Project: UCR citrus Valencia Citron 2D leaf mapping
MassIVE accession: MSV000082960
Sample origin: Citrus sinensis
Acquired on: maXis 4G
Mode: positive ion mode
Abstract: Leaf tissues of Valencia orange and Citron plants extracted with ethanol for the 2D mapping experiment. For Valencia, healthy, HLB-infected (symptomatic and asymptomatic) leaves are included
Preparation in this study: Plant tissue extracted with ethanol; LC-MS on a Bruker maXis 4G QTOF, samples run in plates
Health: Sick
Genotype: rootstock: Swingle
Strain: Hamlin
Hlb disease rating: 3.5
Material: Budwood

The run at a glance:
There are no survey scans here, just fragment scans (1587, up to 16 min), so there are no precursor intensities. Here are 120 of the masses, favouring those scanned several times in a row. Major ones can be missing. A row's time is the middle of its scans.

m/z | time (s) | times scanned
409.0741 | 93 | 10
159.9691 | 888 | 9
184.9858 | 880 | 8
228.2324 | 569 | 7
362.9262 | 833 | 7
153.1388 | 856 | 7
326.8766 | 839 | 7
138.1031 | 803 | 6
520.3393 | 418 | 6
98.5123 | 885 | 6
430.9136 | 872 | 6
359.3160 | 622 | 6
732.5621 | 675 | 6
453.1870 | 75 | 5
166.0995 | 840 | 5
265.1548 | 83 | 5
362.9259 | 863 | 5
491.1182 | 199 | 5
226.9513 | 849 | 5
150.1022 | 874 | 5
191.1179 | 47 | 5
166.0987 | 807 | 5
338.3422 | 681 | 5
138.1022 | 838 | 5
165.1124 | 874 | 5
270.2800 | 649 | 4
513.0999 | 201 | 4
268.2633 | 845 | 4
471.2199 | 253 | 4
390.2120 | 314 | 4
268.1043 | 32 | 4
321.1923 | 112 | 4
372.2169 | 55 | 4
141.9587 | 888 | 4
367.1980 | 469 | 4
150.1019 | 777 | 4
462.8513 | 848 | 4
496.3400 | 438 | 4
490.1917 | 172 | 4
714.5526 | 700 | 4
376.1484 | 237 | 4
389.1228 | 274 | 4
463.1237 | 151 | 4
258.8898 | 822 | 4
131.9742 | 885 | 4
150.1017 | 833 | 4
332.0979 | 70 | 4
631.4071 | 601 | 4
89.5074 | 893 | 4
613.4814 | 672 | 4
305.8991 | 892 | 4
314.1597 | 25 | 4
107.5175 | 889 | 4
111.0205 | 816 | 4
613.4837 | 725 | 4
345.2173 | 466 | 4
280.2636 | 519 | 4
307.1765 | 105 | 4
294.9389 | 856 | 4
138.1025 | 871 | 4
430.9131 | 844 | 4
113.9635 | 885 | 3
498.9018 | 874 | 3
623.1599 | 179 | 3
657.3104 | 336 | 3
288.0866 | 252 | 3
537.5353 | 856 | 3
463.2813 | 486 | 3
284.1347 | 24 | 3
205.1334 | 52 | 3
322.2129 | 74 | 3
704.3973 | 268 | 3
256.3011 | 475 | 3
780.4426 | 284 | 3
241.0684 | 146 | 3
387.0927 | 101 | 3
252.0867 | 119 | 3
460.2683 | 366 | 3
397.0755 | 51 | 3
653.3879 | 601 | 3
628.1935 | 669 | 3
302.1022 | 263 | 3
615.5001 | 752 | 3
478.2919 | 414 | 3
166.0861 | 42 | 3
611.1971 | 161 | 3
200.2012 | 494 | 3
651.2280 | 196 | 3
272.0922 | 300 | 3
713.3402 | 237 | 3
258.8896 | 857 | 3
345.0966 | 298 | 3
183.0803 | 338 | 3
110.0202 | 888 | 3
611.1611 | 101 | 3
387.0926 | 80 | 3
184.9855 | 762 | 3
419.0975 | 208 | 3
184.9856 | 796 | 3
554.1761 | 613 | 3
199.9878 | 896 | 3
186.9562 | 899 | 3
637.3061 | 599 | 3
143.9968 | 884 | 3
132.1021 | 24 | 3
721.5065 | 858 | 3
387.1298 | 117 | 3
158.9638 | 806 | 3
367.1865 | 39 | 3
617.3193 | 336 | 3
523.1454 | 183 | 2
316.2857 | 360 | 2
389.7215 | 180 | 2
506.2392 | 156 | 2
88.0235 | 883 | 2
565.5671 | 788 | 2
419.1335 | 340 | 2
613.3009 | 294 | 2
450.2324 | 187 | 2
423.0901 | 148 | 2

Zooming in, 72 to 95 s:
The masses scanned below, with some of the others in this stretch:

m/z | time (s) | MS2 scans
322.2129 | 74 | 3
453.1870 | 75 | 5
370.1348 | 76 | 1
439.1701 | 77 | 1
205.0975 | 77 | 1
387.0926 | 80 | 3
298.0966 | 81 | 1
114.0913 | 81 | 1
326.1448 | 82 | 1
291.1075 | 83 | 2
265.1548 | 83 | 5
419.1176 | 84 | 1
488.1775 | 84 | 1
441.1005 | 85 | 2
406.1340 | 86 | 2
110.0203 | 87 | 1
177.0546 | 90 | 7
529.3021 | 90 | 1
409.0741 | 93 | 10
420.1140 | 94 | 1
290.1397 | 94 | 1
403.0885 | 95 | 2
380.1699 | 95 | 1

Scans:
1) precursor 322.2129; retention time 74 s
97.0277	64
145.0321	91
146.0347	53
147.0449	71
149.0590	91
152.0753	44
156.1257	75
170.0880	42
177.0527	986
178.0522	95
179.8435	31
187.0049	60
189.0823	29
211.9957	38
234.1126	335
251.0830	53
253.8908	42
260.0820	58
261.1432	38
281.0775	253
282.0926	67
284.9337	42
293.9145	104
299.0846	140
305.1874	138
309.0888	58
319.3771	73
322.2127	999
Best ion formula, uncertain: C17H28N3O3+. (p = 0.60).
Chance of each structure for C17H27N3O3 [M+H]+: 0.12 COc1cc(C=CC(=O)NCCCCNCCCN)ccc1O; 0.11 COc1cc(C=CC(=O)NCCCNCCCCN)ccc1O (in silico); 0.77 something else
Annotated peaks: m/z 97.0277 C5H5O2+; m/z 146.0347 C7H4N3O+; m/z 147.0449 C9H7O2+; m/z 149.0590 C9H9O2+; m/z 234.1126 C13H16NO3+ loss of C4H12N2; m/z 305.1874 C17H25N2O3+ loss of NH3; m/z 322.2127 precursor

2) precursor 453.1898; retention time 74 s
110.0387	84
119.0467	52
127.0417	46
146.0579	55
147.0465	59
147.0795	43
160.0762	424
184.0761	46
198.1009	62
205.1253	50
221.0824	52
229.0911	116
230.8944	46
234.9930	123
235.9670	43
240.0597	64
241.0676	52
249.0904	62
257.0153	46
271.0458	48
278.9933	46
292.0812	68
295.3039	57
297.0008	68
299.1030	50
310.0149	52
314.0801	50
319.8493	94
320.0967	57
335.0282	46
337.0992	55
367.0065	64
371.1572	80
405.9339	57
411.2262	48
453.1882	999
Best ion formula, uncertain: C21H29N2O9+. This scan alone may not settle the call. (p = 0.68).
Chance of each structure for C21H28N2O9 [M+H]+: 0.08 CN(C)CCc1c[nH]c2ccc(OC3OC(COC(=O)CC(=O)O)C(O)C(O)C3O)cc12 (in silico); 0.04 CN(C)CCc1c[nH]c2cccc(OC3OC(COC(=O)CC(=O)O)C(O)C(O)C3O)c12 (in silico); 0.88 something else
Annotated peaks: m/z 147.0795 C10H11O+; m/z 160.0762 C10H10NO+; m/z 184.0761 C12H10NO+; m/z 221.0824 C12H13O4+; m/z 229.0911 C7H17O8+; m/z 241.0676 C6H13N2O8+; m/z 249.0904 C17H13O2+; m/z 271.0458 C11H11O8+; m/z 292.0812 C14H14NO6+; m/z 320.0967 C12H18NO9+; m/z 453.1882 precursor

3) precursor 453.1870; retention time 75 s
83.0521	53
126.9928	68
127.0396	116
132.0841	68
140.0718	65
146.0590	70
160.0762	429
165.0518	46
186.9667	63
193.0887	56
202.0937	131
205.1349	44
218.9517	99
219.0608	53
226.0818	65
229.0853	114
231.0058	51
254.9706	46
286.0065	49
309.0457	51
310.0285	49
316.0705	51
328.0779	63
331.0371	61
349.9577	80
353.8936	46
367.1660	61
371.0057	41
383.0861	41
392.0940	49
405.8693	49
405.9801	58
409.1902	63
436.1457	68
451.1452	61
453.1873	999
C21H29N2O9+; most likely C21H28N2O9 as [M+H]+. No structure assigned. This scan alone may not settle the call. (p = 0.89).
Chance of each structure for C21H28N2O9 [M+H]+: 0.10 CN(C)CCc1c[nH]c2ccc(OC3OC(COC(=O)CC(=O)O)C(O)C(O)C3O)cc12 (in silico); 0.05 CN(C)CCc1c[nH]c2cccc(OC3OC(COC(=O)CC(=O)O)C(O)C(O)C3O)c12 (in silico); 0.85 something else
Annotated peaks: m/z 127.0396 C6H7O3+; m/z 140.0718 C7H10NO2+; m/z 146.0590 C9H8NO+; m/z 160.0762 C10H10NO+; m/z 165.0518 C4H9N2O5+; m/z 205.1349 C12H17N2O+; m/z 219.0608 C7H11N2O6+; m/z 229.0853 C14H13O3+; m/z 453.1873 precursor

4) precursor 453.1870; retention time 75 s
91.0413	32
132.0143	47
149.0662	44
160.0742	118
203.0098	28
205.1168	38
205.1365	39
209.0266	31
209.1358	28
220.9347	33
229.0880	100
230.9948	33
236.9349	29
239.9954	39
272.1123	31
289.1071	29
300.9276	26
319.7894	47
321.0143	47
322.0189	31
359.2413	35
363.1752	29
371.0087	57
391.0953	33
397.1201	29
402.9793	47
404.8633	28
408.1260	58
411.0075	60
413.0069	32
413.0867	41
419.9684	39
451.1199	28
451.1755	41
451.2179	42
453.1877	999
The ion is C21H29N2O9+. This scan alone may not settle the call.

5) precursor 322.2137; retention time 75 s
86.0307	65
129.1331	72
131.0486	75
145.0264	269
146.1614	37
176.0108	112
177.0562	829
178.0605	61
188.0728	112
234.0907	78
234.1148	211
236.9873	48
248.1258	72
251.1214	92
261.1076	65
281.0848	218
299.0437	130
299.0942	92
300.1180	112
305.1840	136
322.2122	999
C17H28N3O3+; most likely C17H27N3O3 as [M+H]+. No structure assigned. This scan alone may not settle the call. (p = 0.91).
Chance of each structure for C17H27N3O3 [M+H]+: 0.17 COc1cc(C=CC(=O)NCCCCNCCCN)ccc1O; 0.10 COc1cc(C=CC(=O)NCCCNCCCCN)ccc1O (in silico); 0.73 something else
Annotated peaks: m/z 131.0486 C9H7O+; m/z 248.1258 C14H18NO3+ loss of C3H10N2; m/z 305.1840 C17H25N2O3+ loss of NH3; m/z 322.2122 precursor

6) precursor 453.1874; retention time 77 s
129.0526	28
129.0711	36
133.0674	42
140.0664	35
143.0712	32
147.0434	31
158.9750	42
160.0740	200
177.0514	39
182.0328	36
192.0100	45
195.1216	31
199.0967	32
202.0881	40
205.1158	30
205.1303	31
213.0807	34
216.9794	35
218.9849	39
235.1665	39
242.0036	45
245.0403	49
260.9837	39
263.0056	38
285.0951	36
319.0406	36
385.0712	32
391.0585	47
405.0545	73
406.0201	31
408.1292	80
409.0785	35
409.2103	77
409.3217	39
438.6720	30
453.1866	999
The ion is C21H29N2O9+. This scan alone may not settle the call.

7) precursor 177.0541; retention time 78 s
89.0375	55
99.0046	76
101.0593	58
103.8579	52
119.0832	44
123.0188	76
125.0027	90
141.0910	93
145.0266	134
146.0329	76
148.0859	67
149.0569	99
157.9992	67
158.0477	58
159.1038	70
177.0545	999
Best ion formula, uncertain: C10H9O3+.

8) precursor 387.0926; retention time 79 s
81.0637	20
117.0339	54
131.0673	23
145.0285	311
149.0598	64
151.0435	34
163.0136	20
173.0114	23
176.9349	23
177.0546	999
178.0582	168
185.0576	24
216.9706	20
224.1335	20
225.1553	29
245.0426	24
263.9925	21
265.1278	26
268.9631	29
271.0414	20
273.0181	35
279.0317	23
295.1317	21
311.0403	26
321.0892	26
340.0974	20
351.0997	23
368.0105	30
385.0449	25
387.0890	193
[M+H]+ of C16H18O11, probably O-Feruloylgalactaric acid, COc1cc(C=CC(=O)OC(C(=O)O)C(O)C(O)C(O)C(=O)O)ccc1O. This ion alone may not settle the call. (p = 0.77).
Annotated peaks: m/z 117.0339 C8H5O+; m/z 145.0285 C9H5O2+; m/z 149.0598 C9H9O2+; m/z 177.0546 C10H9O3+ feruloyl acylium; m/z 387.0890 precursor

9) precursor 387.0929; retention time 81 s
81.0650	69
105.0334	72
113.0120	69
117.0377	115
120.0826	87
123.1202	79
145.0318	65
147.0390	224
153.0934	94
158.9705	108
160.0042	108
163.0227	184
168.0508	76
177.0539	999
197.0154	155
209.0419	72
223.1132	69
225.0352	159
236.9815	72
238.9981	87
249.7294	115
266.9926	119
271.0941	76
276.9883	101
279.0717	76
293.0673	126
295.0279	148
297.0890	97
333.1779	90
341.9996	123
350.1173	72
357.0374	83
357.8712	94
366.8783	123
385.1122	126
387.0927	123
The ion is C16H19O11+. This scan alone may not settle the call.

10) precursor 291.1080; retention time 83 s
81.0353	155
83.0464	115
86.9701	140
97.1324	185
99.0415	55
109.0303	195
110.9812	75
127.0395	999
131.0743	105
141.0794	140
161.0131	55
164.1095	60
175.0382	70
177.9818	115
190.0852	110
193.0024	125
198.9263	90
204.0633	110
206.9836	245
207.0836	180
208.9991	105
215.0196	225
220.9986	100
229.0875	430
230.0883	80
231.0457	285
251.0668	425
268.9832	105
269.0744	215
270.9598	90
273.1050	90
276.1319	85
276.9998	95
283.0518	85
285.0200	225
The ion is C12H19O8+. This scan alone may not settle the call. Some main peaks are unassigned, so the spectrum may be mixed.

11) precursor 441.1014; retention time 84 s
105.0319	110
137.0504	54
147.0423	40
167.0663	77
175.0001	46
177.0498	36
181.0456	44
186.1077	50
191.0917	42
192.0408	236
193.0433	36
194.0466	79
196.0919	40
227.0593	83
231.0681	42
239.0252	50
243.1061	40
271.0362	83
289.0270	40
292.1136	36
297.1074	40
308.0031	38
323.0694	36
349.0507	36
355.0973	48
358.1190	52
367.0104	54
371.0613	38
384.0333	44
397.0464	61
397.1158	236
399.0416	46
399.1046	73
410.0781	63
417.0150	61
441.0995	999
Best ion formula, uncertain: C17H22NaO12+. This scan alone may not settle the call.

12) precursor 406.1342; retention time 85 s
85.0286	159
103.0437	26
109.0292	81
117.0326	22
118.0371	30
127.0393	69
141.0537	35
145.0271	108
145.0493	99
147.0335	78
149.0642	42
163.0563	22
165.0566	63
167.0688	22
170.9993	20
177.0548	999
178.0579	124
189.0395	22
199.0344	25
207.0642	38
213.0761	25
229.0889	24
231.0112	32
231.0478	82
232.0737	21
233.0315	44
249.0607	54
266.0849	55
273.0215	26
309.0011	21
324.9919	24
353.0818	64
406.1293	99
Best ion formula, uncertain: C16H24NO11+. (p = 0.64).
Annotated peaks: m/z 85.0286 C4H5O2+; m/z 109.0292 C6H5O2+; m/z 127.0393 C6H7O3+; m/z 145.0271 C9H5O2+; m/z 145.0493 C6H9O4+; m/z 177.0548 C10H9O3+; m/z 231.0478 C9H11O7+; m/z 249.0607 C9H13O8+; m/z 266.0849 C9H16NO8+; m/z 406.1293 precursor

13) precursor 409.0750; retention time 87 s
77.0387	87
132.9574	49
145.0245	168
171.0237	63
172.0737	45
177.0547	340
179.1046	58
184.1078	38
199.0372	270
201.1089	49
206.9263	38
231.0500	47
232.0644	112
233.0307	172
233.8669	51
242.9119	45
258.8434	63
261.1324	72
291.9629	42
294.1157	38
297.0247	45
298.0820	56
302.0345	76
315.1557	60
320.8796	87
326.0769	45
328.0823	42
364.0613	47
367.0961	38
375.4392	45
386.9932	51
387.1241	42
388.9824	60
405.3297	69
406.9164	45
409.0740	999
The ion is C16H18NaO11+. This scan alone may not settle the call.

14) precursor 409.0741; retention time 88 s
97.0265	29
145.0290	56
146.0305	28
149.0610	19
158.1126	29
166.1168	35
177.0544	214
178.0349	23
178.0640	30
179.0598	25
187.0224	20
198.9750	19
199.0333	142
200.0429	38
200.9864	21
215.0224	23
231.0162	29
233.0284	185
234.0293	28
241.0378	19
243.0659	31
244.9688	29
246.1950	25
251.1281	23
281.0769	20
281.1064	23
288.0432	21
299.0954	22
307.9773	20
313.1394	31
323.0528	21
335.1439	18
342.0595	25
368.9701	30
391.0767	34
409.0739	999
Best ion formula, uncertain: C16H18NaO11+. (p = 0.87).
Chance of each structure for C16H18O11 [M+Na]+: 0.19 O-Feruloylgalactaric acid, COc1cc(C=CC(=O)OC(C(=O)O)C(O)C(O)C(O)C(=O)O)ccc1O; 0.03 COc1cc(C=CC(=O)OC(C(O)C(=O)O)C(O)C(O)C(=O)O)ccc1O (in silico); 0.78 something else
Annotated peaks: m/z 97.0265 C3H6NaO2+; m/z 145.0290 C9H5O2+; m/z 149.0610 C9H9O2+; m/z 177.0544 C10H9O3+; m/z 243.0659 C14H11O4+; m/z 409.0739 precursor

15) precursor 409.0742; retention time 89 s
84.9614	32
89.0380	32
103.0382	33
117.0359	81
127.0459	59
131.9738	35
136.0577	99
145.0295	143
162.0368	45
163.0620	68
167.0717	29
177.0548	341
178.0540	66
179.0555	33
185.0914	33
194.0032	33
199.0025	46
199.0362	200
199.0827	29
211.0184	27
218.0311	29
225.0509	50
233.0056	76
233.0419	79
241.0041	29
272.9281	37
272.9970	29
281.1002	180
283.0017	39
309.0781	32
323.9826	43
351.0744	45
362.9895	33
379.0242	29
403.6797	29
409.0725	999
Best ion formula, uncertain: C16H18NaO11+. This scan alone may not settle the call. (p = 0.85).
Chance of each structure for C16H18O11 [M+Na]+: 0.16 O-Feruloylgalactaric acid, COc1cc(C=CC(=O)OC(C(=O)O)C(O)C(O)C(O)C(=O)O)ccc1O; 0.84 something else
Annotated peaks: m/z 89.0380 C7H5+; m/z 103.0382 C4H7O3+; m/z 145.0295 C9H5O2+; m/z 177.0548 C10H9O3+; m/z 199.0362 C10H8NaO3+; m/z 225.0509 C12H10NaO3+; m/z 233.0056 C9H6NaO6+; m/z 233.0419 C10H10NaO5+; m/z 379.0242 C14H12NaO11+ loss of C2H6; m/z 409.0725 precursor

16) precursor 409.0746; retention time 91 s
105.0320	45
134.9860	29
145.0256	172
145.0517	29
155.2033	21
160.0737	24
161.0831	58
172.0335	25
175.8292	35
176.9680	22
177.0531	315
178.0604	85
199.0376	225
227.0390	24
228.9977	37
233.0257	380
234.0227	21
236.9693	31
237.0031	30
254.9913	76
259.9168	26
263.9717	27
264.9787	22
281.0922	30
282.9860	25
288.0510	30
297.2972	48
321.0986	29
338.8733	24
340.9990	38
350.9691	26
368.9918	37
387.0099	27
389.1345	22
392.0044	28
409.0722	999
Best ion formula, uncertain: C16H18NaO11+. (p = 0.62).
Chance of each structure for C16H18O11 [M+Na]+: 0.16 O-Feruloylgalactaric acid, COc1cc(C=CC(=O)OC(C(=O)O)C(O)C(O)C(O)C(=O)O)ccc1O; 0.84 something else
Annotated peaks: m/z 145.0256 C7H6NaO2+; m/z 176.9680 C4HO8+; m/z 227.0390 C6H11O9+; m/z 228.9977 C8H5O8+; m/z 233.0257 C6H10NaO8+; m/z 409.0722 precursor

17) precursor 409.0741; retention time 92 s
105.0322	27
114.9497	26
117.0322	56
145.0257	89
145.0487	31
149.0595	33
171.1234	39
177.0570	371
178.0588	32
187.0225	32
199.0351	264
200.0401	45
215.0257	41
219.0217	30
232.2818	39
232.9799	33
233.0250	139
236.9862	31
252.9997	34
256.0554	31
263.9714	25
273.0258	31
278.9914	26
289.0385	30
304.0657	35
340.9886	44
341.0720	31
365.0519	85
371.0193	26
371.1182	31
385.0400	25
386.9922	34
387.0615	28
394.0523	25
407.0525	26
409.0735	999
Best ion formula, uncertain: C16H18NaO11+.

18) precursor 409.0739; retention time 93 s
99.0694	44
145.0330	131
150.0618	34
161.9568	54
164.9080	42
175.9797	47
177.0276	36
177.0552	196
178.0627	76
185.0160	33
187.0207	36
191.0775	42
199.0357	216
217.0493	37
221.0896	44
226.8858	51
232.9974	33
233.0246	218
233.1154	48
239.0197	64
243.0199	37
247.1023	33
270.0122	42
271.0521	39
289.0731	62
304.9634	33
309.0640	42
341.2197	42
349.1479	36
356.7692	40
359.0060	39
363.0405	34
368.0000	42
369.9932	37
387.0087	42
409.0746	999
Best ion formula, uncertain: C16H18NaO11+.

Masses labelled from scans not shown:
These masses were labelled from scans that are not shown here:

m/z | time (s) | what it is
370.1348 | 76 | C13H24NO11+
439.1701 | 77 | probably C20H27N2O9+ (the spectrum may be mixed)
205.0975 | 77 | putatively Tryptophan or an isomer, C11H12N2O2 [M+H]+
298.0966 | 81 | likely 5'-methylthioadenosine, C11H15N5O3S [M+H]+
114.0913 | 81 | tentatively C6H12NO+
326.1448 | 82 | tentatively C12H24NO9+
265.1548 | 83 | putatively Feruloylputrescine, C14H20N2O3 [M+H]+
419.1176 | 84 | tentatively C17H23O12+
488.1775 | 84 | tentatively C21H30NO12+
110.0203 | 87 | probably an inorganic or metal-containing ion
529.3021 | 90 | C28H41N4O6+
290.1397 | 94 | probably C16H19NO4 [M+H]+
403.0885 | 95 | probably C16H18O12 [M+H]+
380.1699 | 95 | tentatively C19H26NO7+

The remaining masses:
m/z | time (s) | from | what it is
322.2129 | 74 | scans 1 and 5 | probably C17H27N3O3 [M+H]+
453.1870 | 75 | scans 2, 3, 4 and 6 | probably C21H28N2O9 [M+H]+
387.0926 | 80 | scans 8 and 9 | likely O-Feruloylgalactaric acid, C16H18O11 [M+H]+
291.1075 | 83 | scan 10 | probably C12H19O8+ (the spectrum may be mixed)
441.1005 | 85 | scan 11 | tentatively C17H22NaO12+
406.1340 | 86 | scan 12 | tentatively C16H24NO11+
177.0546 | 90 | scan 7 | tentatively C10H9O3+
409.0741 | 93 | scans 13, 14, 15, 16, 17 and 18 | probably C16H18NaO11+
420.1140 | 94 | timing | probably [M+NH4]+ of the molecule that gives 403.0885 (C16H18O12)

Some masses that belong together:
- At 95 s, 2 masses probably come from one molecule, C16H18O12: 403.0885 [M+H]+ and 420.1140 [M+NH4]+.